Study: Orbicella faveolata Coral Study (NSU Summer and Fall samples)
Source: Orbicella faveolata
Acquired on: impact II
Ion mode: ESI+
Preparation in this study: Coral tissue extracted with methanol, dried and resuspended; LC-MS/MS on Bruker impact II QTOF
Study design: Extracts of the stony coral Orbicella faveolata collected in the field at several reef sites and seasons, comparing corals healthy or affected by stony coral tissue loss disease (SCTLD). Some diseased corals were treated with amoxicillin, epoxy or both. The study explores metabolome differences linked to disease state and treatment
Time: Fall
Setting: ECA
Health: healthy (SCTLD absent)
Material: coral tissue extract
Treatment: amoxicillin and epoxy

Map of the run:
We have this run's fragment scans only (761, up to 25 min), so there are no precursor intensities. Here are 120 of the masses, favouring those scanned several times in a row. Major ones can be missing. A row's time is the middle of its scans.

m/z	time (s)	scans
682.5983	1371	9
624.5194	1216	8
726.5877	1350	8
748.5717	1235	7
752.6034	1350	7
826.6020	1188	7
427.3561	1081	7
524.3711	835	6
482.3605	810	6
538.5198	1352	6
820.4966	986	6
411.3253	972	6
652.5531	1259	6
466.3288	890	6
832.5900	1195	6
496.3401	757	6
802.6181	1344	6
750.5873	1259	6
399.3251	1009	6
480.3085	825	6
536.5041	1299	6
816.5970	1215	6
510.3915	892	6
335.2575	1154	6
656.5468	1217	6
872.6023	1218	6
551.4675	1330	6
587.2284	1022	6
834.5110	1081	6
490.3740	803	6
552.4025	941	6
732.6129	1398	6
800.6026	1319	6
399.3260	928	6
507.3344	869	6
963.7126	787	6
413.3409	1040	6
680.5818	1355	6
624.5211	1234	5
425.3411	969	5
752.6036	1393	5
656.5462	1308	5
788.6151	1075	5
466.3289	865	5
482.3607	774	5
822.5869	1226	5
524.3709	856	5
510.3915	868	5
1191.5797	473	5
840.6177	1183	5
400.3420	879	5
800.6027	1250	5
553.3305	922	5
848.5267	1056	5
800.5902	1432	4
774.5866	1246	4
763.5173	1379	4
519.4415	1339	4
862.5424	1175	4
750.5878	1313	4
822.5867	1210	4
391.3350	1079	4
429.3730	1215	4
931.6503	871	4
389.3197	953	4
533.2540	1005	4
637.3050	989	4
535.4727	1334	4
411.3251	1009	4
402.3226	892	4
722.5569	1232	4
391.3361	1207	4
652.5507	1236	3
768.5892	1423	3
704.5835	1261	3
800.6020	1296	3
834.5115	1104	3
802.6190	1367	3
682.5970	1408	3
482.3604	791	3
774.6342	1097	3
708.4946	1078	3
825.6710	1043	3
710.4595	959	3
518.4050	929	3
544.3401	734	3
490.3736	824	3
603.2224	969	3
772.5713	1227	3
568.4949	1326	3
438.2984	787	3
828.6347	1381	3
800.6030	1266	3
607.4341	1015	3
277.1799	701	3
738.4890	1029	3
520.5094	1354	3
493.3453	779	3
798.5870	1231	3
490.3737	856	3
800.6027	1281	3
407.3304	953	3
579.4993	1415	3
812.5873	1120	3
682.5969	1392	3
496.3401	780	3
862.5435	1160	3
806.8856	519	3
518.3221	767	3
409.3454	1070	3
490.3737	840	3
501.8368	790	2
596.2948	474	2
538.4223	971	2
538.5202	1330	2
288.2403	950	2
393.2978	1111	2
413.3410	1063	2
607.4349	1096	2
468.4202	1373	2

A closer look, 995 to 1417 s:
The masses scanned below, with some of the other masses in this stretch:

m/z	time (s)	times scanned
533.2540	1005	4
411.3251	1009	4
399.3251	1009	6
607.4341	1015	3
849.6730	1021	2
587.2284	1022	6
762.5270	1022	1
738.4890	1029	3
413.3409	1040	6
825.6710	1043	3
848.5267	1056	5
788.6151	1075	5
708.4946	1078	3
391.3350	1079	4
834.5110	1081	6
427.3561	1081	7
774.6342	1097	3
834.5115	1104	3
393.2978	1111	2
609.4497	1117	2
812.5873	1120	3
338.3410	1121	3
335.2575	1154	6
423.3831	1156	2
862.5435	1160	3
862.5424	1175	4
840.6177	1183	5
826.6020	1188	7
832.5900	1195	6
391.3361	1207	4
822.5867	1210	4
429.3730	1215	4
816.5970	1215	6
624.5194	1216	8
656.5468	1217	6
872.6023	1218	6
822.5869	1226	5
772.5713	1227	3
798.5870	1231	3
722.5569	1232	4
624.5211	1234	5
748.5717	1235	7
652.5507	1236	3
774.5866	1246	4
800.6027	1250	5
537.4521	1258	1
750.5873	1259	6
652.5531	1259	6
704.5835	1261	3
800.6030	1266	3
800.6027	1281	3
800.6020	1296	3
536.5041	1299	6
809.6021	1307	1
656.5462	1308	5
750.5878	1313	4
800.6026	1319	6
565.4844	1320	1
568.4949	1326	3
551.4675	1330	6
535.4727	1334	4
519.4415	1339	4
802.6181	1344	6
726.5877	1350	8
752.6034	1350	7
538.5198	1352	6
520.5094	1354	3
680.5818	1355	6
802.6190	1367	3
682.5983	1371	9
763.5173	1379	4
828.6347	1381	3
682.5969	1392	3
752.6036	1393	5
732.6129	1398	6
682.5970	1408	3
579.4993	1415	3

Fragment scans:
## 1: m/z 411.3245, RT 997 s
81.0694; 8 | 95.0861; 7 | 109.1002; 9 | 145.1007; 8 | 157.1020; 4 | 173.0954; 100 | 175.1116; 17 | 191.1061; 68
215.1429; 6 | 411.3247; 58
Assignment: The ion is C28H43O2+.
Ranked candidates:
Ergosterol peroxide, CC(C)C(C)C=CC(C)C1CCC2C1(C)CCC1C23C=CC2(CC(O)CCC12C)OO3 as [M+H-H2O]+, p=0.26
C=C(CCC(C)C1CCC2C3=C(CCC21C)C1(C)CCC(O)CC1=CC3=O)C(C)C as [M+H]+ (in silico), p=0.12
other, p=0.62
Assigned peaks:
m/z 411.3247 C28H43O2+ (precursor)
m/z 215.1429 C15H19O+
m/z 191.1061 C12H15O2+
m/z 175.1116 C12H15O+
m/z 173.0954 C12H13O+
m/z 145.1007 C11H13+
m/z 109.1002 C8H13+
m/z 95.0861 C7H11+
m/z 81.0694 C6H9+

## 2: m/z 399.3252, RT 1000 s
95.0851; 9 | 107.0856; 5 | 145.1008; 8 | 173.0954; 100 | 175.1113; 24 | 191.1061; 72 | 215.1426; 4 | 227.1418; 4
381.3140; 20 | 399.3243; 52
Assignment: Ion C27H43O2+, likely [M+H]+ of C27H42O2; structure open. Likely class: Steroids and steroid derivatives.
Ranked candidates for C27H42O2 [M+H]+:
CC(C)CCCC(C)C1CCC2C3=C(CCC21C)C1(C)CCC(O)CC1=CC3=O, p=0.44
CC1=C(C=CC2=CCCC3(C)C2CCC3C(C)CCCC(C)C)CC(O)CC1=O, p=0.06
other, p=0.50
Assigned peaks:
m/z 399.3243 C27H43O2+ (precursor)
m/z 381.3140 C27H41O+ (H2O lost)
m/z 227.1418 C16H19O+
m/z 215.1426 C15H19O+
m/z 191.1061 C12H15O2+
m/z 175.1113 C12H15O+
m/z 173.0954 C12H13O+
m/z 145.1008 C11H13+
m/z 107.0856 C8H11+
m/z 95.0851 C7H11+

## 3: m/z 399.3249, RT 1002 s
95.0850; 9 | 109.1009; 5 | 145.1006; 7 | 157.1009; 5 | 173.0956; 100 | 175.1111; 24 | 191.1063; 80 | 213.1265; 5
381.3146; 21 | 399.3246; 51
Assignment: Ion C27H43O2+, likely [M+H]+ of C27H42O2; structure open. Likely class: Steroids and steroid derivatives.
Ranked candidates for C27H42O2 [M+H]+:
CC(C)CCCC(C)C1CCC2C3=C(CCC21C)C1(C)CCC(O)CC1=CC3=O, p=0.44
CC1=C(C=CC2=CCCC3(C)C2CCC3C(C)CCCC(C)C)CC(O)CC1=O, p=0.06
other, p=0.50
Assigned peaks:
m/z 399.3246 C27H43O2+ (precursor)
m/z 381.3146 C27H41O+ (H2O lost)
m/z 213.1265 C15H17O+
m/z 191.1063 C12H15O2+
m/z 175.1111 C12H15O+
m/z 173.0956 C12H13O+
m/z 157.1009 C12H13+
m/z 145.1006 C11H13+
m/z 109.1009 C8H13+
m/z 95.0850 C7H11+

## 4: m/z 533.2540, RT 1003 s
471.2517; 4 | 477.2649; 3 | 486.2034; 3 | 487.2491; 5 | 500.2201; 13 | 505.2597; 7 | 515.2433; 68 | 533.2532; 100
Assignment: Ion C33H33N4O3+, likely [M+H]+ of C33H32N4O3; structure open. Likely class: Tetrapyrroles and derivatives.
Assigned peaks:
m/z 533.2532 C33H33N4O3+ (precursor)
m/z 515.2433 C33H31N4O2+ (H2O lost)
m/z 505.2597 C32H33N4O2+ (CO lost)
m/z 500.2201 C32H28N4O2+•
m/z 487.2491 C32H31N4O+ (CH2O2 lost)

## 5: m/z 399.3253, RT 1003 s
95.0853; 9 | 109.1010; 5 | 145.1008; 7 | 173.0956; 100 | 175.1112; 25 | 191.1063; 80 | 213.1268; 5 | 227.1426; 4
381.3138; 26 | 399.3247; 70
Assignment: Ion C27H43O2+, likely [M+H]+ of C27H42O2; structure open. Likely class: Steroids and steroid derivatives.
Ranked candidates for C27H42O2 [M+H]+:
CC(C)CCCC(C)C1CCC2C3=C(CCC21C)C1(C)CCC(O)CC1=CC3=O, p=0.44
CC1=C(C=CC2=CCCC3(C)C2CCC3C(C)CCCC(C)C)CC(O)CC1=O, p=0.06
other, p=0.50
Assigned peaks:
m/z 399.3247 C27H43O2+ (precursor)
m/z 381.3138 C27H41O+ (H2O lost)
m/z 227.1426 C16H19O+
m/z 213.1268 C15H17O+
m/z 191.1063 C12H15O2+
m/z 175.1112 C12H15O+
m/z 173.0956 C12H13O+
m/z 145.1008 C11H13+
m/z 109.1010 C8H13+
m/z 95.0853 C7H11+

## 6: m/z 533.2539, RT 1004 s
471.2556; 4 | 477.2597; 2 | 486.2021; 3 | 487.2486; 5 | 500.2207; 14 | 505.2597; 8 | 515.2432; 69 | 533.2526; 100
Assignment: Ion C33H33N4O3+, likely [M+H]+ of C33H32N4O3; structure open. Likely class: Tetrapyrroles and derivatives.
Assigned peaks:
m/z 533.2526 C33H33N4O3+ (precursor)
m/z 515.2432 C33H31N4O2+ (H2O lost)
m/z 505.2597 C32H33N4O2+ (CO lost)
m/z 500.2207 C32H28N4O2+•
m/z 487.2486 C32H31N4O+ (CH2O2 lost)
m/z 471.2556 C32H31N4+ (CH2O3 lost)

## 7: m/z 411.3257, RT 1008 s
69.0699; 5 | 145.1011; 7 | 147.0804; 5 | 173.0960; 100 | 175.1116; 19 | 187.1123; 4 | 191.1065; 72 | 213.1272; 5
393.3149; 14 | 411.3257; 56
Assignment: The ion is C28H43O2+. Likely class: Steroids and steroid derivatives.
Assigned peaks:
m/z 411.3257 C28H43O2+ (precursor)
m/z 393.3149 C28H41O+ (H2O lost)
m/z 213.1272 C15H17O+
m/z 191.1065 C12H15O2+
m/z 187.1123 C13H15O+
m/z 175.1116 C12H15O+
m/z 173.0960 C12H13O+
m/z 147.0804 C10H11O+
m/z 145.1011 C11H13+
m/z 69.0699 C5H9+

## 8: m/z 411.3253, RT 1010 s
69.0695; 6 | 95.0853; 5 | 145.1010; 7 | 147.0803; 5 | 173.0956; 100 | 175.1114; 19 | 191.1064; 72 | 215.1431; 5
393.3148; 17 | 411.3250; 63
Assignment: The ion is C28H43O2+. Likely class: Steroids and steroid derivatives.
Assigned peaks:
m/z 411.3250 C28H43O2+ (precursor)
m/z 393.3148 C28H41O+ (H2O lost)
m/z 215.1431 C15H19O+
m/z 191.1064 C12H15O2+
m/z 175.1114 C12H15O+
m/z 173.0956 C12H13O+
m/z 147.0803 C10H11O+
m/z 145.1010 C11H13+
m/z 95.0853 C7H11+
m/z 69.0695 C5H9+

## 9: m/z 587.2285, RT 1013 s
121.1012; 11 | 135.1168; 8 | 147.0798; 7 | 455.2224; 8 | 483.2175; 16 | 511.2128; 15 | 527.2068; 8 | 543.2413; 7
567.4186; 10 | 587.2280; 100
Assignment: Ion formula probably C25H40NaO14+. This scan alone may not settle the call.
Assigned peaks:
m/z 587.2280 C25H40NaO14+ (precursor)
m/z 543.2413 C24H40NaO12+ (CO2 lost)
m/z 527.2068 C23H36NaO12+ (C2H4O2 lost)
m/z 511.2128 C23H36NaO11+ (C2H4O3 lost)
m/z 483.2175 C22H36NaO10+
m/z 455.2224 C21H36NaO9+
m/z 147.0798 C10H11O+
m/z 135.1168 C10H15+
m/z 121.1012 C9H13+

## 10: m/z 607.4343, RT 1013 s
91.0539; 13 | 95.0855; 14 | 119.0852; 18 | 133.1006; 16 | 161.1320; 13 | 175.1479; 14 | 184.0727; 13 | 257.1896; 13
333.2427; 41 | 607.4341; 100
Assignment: Ranked ion formulas (unconfirmed): C32H64O8P+ 0.47; C39H59O5+ 0.44. Small ions: 161.1320 C12H17+, 133.1006 C10H13+, 119.0852 C9H11+, 95.0855 C7H11+, 91.0539 C7H7+. Possible markers: 91.0539 (benzyl or tropylium).

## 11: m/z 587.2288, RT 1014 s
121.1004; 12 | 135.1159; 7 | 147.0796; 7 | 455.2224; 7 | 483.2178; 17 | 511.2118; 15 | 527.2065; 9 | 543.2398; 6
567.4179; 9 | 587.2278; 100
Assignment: Ion formula probably C25H40NaO14+. This scan alone may not settle the call.
Assigned peaks:
m/z 587.2278 C25H40NaO14+ (precursor)
m/z 543.2398 C24H40NaO12+ (CO2 lost)
m/z 527.2065 C23H36NaO12+ (C2H4O2 lost)
m/z 511.2118 C23H36NaO11+ (C2H4O3 lost)
m/z 483.2178 C22H36NaO10+
m/z 455.2224 C21H36NaO9+
m/z 147.0796 C10H11O+
m/z 135.1159 C10H15+
m/z 121.1004 C9H13+

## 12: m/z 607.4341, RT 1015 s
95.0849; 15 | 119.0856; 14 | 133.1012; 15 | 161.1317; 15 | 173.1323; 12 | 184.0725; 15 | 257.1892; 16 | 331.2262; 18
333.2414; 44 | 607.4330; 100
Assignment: Ranked ion formulas (unconfirmed): C32H64O8P+ 0.51; C39H59O5+ 0.40. Top candidate: [M+H]+ of C32H63O8P. Under C32H64O8P+: assigned ions: 333.2414 C21H33O3+, 331.2262 C21H31O3+, 257.1892 C18H25O+, 173.1323 C13H17+, 161.1317 C12H17+, 133.1012 C10H13+, 119.0856 C9H11+, 95.0849 C7H11+.

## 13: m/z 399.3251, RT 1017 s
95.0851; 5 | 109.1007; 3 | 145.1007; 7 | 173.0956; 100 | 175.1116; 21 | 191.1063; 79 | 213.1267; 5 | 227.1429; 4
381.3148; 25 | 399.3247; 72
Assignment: Ion C27H43O2+, likely [M+H]+ of C27H42O2; structure open. Likely class: Steroids and steroid derivatives.
Ranked candidates for C27H42O2 [M+H]+:
CC(C)CCCC(C)C1CCC2C3=C(CCC21C)C1(C)CCC(O)CC1=CC3=O, p=0.44
CC1=C(C=CC2=CCCC3(C)C2CCC3C(C)CCCC(C)C)CC(O)CC1=O, p=0.06
other, p=0.50
Assigned peaks:
m/z 399.3247 C27H43O2+ (precursor)
m/z 381.3148 C27H41O+ (H2O lost)
m/z 227.1429 C16H19O+
m/z 213.1267 C15H17O+
m/z 191.1063 C12H15O2+
m/z 175.1116 C12H15O+
m/z 173.0956 C12H13O+
m/z 145.1007 C11H13+
m/z 95.0851 C7H11+

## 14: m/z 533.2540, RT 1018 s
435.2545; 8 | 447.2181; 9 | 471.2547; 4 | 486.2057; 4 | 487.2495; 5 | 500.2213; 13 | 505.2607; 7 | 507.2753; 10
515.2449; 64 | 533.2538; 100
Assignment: Ion C33H33N4O3+, likely [M+H]+ of C33H32N4O3; structure open. Likely class: Tetrapyrroles and derivatives. This scan alone may not settle the call.
Assigned peaks:
m/z 533.2538 C33H33N4O3+ (precursor)
m/z 515.2449 C33H31N4O2+ (H2O lost)
m/z 505.2607 C32H33N4O2+ (CO lost)
m/z 500.2213 C32H28N4O2+•
m/z 487.2495 C32H31N4O+ (CH2O2 lost)
m/z 471.2547 C32H31N4+ (CH2O3 lost)
m/z 447.2181 C29H27N4O+ (C4H6O2 lost)
m/z 435.2545 C29H31N4+ (C4H2O3 lost)

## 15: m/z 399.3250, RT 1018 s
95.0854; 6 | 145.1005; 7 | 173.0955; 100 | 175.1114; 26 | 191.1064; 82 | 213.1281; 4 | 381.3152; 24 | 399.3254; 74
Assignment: Ion C27H43O2+, likely [M+H]+ of C27H42O2; structure open.
Ranked candidates for C27H42O2 [M+H]+:
CC(C)CCCC(C)C1CCC2C3=C(CCC21C)C1(C)CCC(O)CC1=CC3=O, p=0.44
CC1=C(C=CC2=CCCC3(C)C2CCC3C(C)CCCC(C)C)CC(O)CC1=O, p=0.06
other, p=0.50
Assigned peaks:
m/z 399.3254 C27H43O2+ (precursor)
m/z 381.3152 C27H41O+ (H2O lost)
m/z 213.1281 C15H17O+
m/z 191.1064 C12H15O2+
m/z 175.1114 C12H15O+
m/z 173.0955 C12H13O+
m/z 145.1005 C11H13+
m/z 95.0854 C7H11+

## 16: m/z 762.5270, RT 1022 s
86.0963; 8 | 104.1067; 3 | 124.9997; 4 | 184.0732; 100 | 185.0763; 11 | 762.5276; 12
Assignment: Ion C40H77NO10P+, likely [M+H]+ of C40H76NO10P; structure open. Likely class: Glycerophospholipids.
Assigned peaks:
m/z 762.5276 C40H77NO10P+ (precursor)
m/z 124.9997 C2H6O4P+
m/z 86.0963 C5H12N+

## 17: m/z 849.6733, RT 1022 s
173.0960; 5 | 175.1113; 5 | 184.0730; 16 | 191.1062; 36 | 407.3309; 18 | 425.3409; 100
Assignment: Ion formula probably C58H89O4+. Likely class: Steroids and steroid derivatives.
Assigned peaks:
m/z 425.3409 C29H45O2+
m/z 407.3309 C29H43O+
m/z 191.1062 C12H15O2+
m/z 175.1113 C12H15O+
m/z 173.0960 C12H13O+

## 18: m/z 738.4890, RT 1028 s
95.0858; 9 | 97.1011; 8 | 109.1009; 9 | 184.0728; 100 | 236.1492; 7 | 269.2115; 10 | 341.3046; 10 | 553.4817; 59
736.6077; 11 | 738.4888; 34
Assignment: Ranked ion formulas (unconfirmed): C37H73NO11P+ 0.09. Small ions: 109.1009 C8H13+, 97.1011 C7H13+, 95.0858 C7H11+.

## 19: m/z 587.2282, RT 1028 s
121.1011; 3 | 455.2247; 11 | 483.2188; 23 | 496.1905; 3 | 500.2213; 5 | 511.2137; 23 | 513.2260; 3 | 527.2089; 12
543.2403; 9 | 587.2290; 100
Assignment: Ion formula probably C35H31N4O5+. This scan alone may not settle the call.
Ranked candidates for C35H30N4O5 [M+H]+:
C=CC1=C(C)c2cc3[nH]c(c(C=CC(=O)O)c3C)c3c4nc(cc5[nH]c(cc1n2)c(C)c5C=C)C(C)=C4C(=O)C3C(=O)OC, p=0.27
other, p=0.73
Assigned peaks:
m/z 587.2290 C35H31N4O5+ (precursor)
m/z 543.2403 C34H31N4O3+ (CO2 lost)
m/z 527.2089 C33H27N4O3+ (C2H4O2 lost)
m/z 513.2260 C33H29N4O2+ (C2H2O3 lost)
m/z 511.2137 C33H27N4O2+ (C2H4O3 lost)
m/z 500.2213 C34H30NO3+ (CHN3O2 lost)
m/z 496.1905 C34H26NO3+ (CH5N3O2 lost)
m/z 455.2247 C31H27N4+
m/z 121.1011 C9H13+

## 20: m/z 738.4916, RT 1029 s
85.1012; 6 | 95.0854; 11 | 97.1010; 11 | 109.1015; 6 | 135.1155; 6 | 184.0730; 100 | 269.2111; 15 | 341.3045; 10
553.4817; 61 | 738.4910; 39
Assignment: Ranked ion formulas (unconfirmed): C37H73NO11P+ 0.24. Small ions: 109.1015 C8H13+, 97.1010 C7H13+, 95.0854 C7H11+, 85.1012 C6H13+.

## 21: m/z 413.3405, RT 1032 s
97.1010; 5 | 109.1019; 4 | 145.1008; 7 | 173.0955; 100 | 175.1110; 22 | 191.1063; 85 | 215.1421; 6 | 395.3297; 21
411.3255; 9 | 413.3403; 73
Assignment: Ion C28H45O2+, likely [M+H]+ of C28H44O2; structure open. Likely class: Steroids and steroid derivatives.
Ranked candidates for C28H44O2 [M+H]+:
CC(C)C(C)CCC(C)C1CCC2C3=C(CCC21C)C1(C)CCC(O)CC1=CC3=O (in silico), p=0.20
other, p=0.80
Assigned peaks:
m/z 413.3403 C28H45O2+ (precursor)
m/z 395.3297 C28H43O+ (H2O lost)
m/z 215.1421 C15H19O+
m/z 191.1063 C12H15O2+
m/z 175.1110 C12H15O+
m/z 173.0955 C12H13O+
m/z 145.1008 C11H13+
m/z 97.1010 C7H13+

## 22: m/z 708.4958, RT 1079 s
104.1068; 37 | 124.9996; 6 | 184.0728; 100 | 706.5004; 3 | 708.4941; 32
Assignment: A weak lead: LPC 32:6, C40H70NO7P, [M+H]+.
Assigned peaks:
m/z 708.4941 C40H71NO7P+ (precursor)
m/z 124.9996 C2H6O4P+
m/z 104.1068 C5H14NO+

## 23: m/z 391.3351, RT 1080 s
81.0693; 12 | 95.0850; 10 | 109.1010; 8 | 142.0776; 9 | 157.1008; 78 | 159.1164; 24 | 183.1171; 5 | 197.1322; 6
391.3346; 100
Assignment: Ion formula probably C29H43+. This ion alone may not settle the call.
Assigned peaks:
m/z 391.3346 C29H43+ (precursor)
m/z 197.1322 C15H17+
m/z 183.1171 C14H15+
m/z 159.1164 C12H15+
m/z 157.1008 C12H13+
m/z 142.0776 C11H10+•
m/z 109.1010 C8H13+
m/z 95.0850 C7H11+
m/z 81.0693 C6H9+

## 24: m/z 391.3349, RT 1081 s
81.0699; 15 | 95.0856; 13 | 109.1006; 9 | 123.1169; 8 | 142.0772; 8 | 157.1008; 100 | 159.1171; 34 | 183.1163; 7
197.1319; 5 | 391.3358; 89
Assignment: Ion formula probably C29H43+. This ion alone may not settle the call.
Assigned peaks:
m/z 391.3358 C29H43+ (precursor)
m/z 197.1319 C15H17+
m/z 183.1163 C14H15+
m/z 159.1171 C12H15+
m/z 157.1008 C12H13+
m/z 123.1169 C9H15+
m/z 109.1006 C8H13+
m/z 95.0856 C7H11+
m/z 81.0699 C6H9+

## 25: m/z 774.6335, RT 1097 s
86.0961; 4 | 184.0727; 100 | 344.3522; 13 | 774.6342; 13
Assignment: Probably PC O-36:1, C44H88NO7P, as [M+H]+.
Assigned peaks:
m/z 774.6342 C44H89NO7P+ (precursor)
m/z 344.3522 C21H46NO2+

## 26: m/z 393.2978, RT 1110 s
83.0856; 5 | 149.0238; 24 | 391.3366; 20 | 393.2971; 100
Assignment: Ion formula probably C24H41O4+. This scan alone may not settle the call.
Assigned peaks:
m/z 393.2971 C24H41O4+ (precursor)
m/z 149.0238 C8H5O3+
m/z 83.0856 C6H11+

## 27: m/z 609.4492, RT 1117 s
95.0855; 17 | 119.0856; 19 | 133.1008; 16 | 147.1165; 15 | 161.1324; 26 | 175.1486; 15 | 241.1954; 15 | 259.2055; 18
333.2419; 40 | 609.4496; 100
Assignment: Ion formula probably C39H61O5+.
Assigned peaks:
m/z 609.4496 C39H61O5+ (precursor)
m/z 333.2419 C21H33O3+
m/z 259.2055 C18H27O+
m/z 241.1954 C18H25+
m/z 175.1486 C13H19+
m/z 161.1324 C12H17+
m/z 147.1165 C11H15+
m/z 133.1008 C10H13+
m/z 119.0856 C9H11+
m/z 95.0855 C7H11+

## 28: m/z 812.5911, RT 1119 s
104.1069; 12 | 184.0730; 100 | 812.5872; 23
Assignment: Ion formula probably C44H88KNO7P+. This ion alone may not settle the call.
Assigned peaks:
m/z 812.5872 C44H88KNO7P+ (precursor)
m/z 104.1069 C5H14NO+

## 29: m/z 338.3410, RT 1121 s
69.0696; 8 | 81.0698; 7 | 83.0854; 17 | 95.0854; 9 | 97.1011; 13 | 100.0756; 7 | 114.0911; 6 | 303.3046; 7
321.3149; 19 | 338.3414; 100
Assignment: Ion C22H44NO+, likely [M+H]+ of C22H43NO; structure open. Likely class: Fatty Acyls.
Assigned peaks:
m/z 338.3414 C22H44NO+ (precursor)
m/z 321.3149 C22H41O+ (NH3 lost)
m/z 303.3046 C22H39+ (H2O + NH3 lost)
m/z 114.0911 C6H12NO+
m/z 100.0756 C5H10NO+
m/z 97.1011 C7H13+
m/z 95.0854 C7H11+
m/z 83.0854 C6H11+
m/z 81.0698 C6H9+
m/z 69.0696 C5H9+

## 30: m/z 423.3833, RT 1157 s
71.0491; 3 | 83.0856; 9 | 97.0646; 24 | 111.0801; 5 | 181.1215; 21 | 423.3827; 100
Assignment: The ion is best explained as C27H51O3+.
Assigned peaks:
m/z 423.3827 C27H51O3+ (precursor)
m/z 181.1215 C11H17O2+
m/z 111.0801 C7H11O+
m/z 97.0646 C6H9O+
m/z 83.0856 C6H11+
m/z 71.0491 C4H7O+

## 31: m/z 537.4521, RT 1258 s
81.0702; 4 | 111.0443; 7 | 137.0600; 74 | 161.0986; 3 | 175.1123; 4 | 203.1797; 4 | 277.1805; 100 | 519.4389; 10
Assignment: Formula only (level 4): ion C33H61O5+; adduct uncertain.
Assigned peaks:
m/z 519.4389 C33H59O4+ (H2O lost)
m/z 277.1805 C17H25O3+
m/z 203.1797 C15H23+
m/z 137.0600 C8H9O2+
m/z 111.0443 C6H7O2+

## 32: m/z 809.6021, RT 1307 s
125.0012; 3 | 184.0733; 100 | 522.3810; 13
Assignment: Ion C42H86N2O10P+, likely [M+NH4]+ of C42H82NO10P; structure open. Likely class: Glycerophospholipids.

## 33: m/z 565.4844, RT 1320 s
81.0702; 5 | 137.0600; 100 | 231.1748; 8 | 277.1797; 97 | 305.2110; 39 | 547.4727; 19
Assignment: Precursor ion composition C35H65O5+; no structure assigned.
Assigned peaks:
m/z 547.4727 C35H63O4+ (H2O lost)
m/z 305.2110 C19H29O3+
m/z 277.1797 C17H25O3+
m/z 231.1748 C16H23O+
m/z 137.0600 C8H9O2+
m/z 81.0702 C6H9+

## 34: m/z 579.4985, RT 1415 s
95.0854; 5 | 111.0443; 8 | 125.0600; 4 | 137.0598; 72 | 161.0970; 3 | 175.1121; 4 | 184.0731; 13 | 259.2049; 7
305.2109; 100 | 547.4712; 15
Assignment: Precursor ion composition C36H67O5+; no structure assigned.
Assigned peaks:
m/z 547.4712 C35H63O4+ (CH4O lost)
m/z 305.2109 C19H29O3+
m/z 259.2049 C18H27O+
m/z 137.0598 C8H9O2+
m/z 111.0443 C6H7O2+
m/z 95.0854 C7H11+

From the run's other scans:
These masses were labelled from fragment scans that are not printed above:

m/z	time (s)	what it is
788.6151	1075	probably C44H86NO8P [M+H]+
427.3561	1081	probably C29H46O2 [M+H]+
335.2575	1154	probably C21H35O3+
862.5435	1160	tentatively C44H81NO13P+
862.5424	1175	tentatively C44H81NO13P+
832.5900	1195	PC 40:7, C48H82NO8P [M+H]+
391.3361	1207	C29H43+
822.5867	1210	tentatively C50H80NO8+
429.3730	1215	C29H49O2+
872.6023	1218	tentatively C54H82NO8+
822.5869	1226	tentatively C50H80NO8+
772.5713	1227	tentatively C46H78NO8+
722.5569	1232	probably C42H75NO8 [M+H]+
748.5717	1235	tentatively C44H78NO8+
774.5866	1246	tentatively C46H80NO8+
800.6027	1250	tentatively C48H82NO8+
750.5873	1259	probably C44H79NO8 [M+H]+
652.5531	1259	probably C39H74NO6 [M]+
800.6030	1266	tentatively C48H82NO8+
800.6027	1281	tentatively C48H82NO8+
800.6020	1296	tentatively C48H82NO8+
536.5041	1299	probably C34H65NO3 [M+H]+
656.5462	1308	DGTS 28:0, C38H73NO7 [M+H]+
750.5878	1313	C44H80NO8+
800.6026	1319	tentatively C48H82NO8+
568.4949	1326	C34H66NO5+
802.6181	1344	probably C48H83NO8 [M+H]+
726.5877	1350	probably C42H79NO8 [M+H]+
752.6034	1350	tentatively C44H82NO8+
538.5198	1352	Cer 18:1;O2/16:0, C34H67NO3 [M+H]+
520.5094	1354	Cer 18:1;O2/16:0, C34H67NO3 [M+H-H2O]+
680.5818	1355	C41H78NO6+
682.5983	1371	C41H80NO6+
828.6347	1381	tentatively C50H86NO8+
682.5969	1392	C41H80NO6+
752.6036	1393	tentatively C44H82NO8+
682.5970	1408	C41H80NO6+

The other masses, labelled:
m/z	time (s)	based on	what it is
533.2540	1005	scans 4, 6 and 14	probably C33H32N4O3 [M+H]+
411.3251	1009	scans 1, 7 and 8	C28H43O2+
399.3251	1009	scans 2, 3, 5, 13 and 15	probably C27H42O2 [M+H]+
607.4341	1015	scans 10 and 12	unassigned
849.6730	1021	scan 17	tentatively C58H89O4+
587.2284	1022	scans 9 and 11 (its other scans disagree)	tentatively C25H40NaO14+
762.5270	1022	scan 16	probably C40H76NO10P [M+H]+
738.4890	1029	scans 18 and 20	unassigned
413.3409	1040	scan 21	probably C28H44O2 [M+H]+
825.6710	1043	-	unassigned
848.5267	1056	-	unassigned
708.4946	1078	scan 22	tentatively LPC 32:6, C40H70NO7P [M+H]+
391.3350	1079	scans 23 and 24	tentatively C29H43+
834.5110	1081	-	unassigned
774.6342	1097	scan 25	likely PC O-36:1, C44H88NO7P [M+H]+
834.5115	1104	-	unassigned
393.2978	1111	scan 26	tentatively C24H41O4+
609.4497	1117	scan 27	tentatively C39H61O5+
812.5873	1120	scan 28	tentatively C44H88KNO7P+
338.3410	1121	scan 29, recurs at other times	probably C22H43NO [M+H]+ (perhaps background, or a peak's tail)
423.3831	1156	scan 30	C27H51O3+
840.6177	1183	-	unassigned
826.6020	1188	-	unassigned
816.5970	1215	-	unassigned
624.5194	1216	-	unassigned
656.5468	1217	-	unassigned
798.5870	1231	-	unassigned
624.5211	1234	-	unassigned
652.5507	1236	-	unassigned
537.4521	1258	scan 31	C33H61O5+
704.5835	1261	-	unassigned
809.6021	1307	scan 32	probably C42H82NO10P [M+NH4]+
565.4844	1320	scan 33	C35H65O5+
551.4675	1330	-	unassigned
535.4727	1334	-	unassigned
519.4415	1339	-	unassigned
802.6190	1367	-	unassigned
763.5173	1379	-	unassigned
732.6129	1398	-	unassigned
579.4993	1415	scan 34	C36H67O5+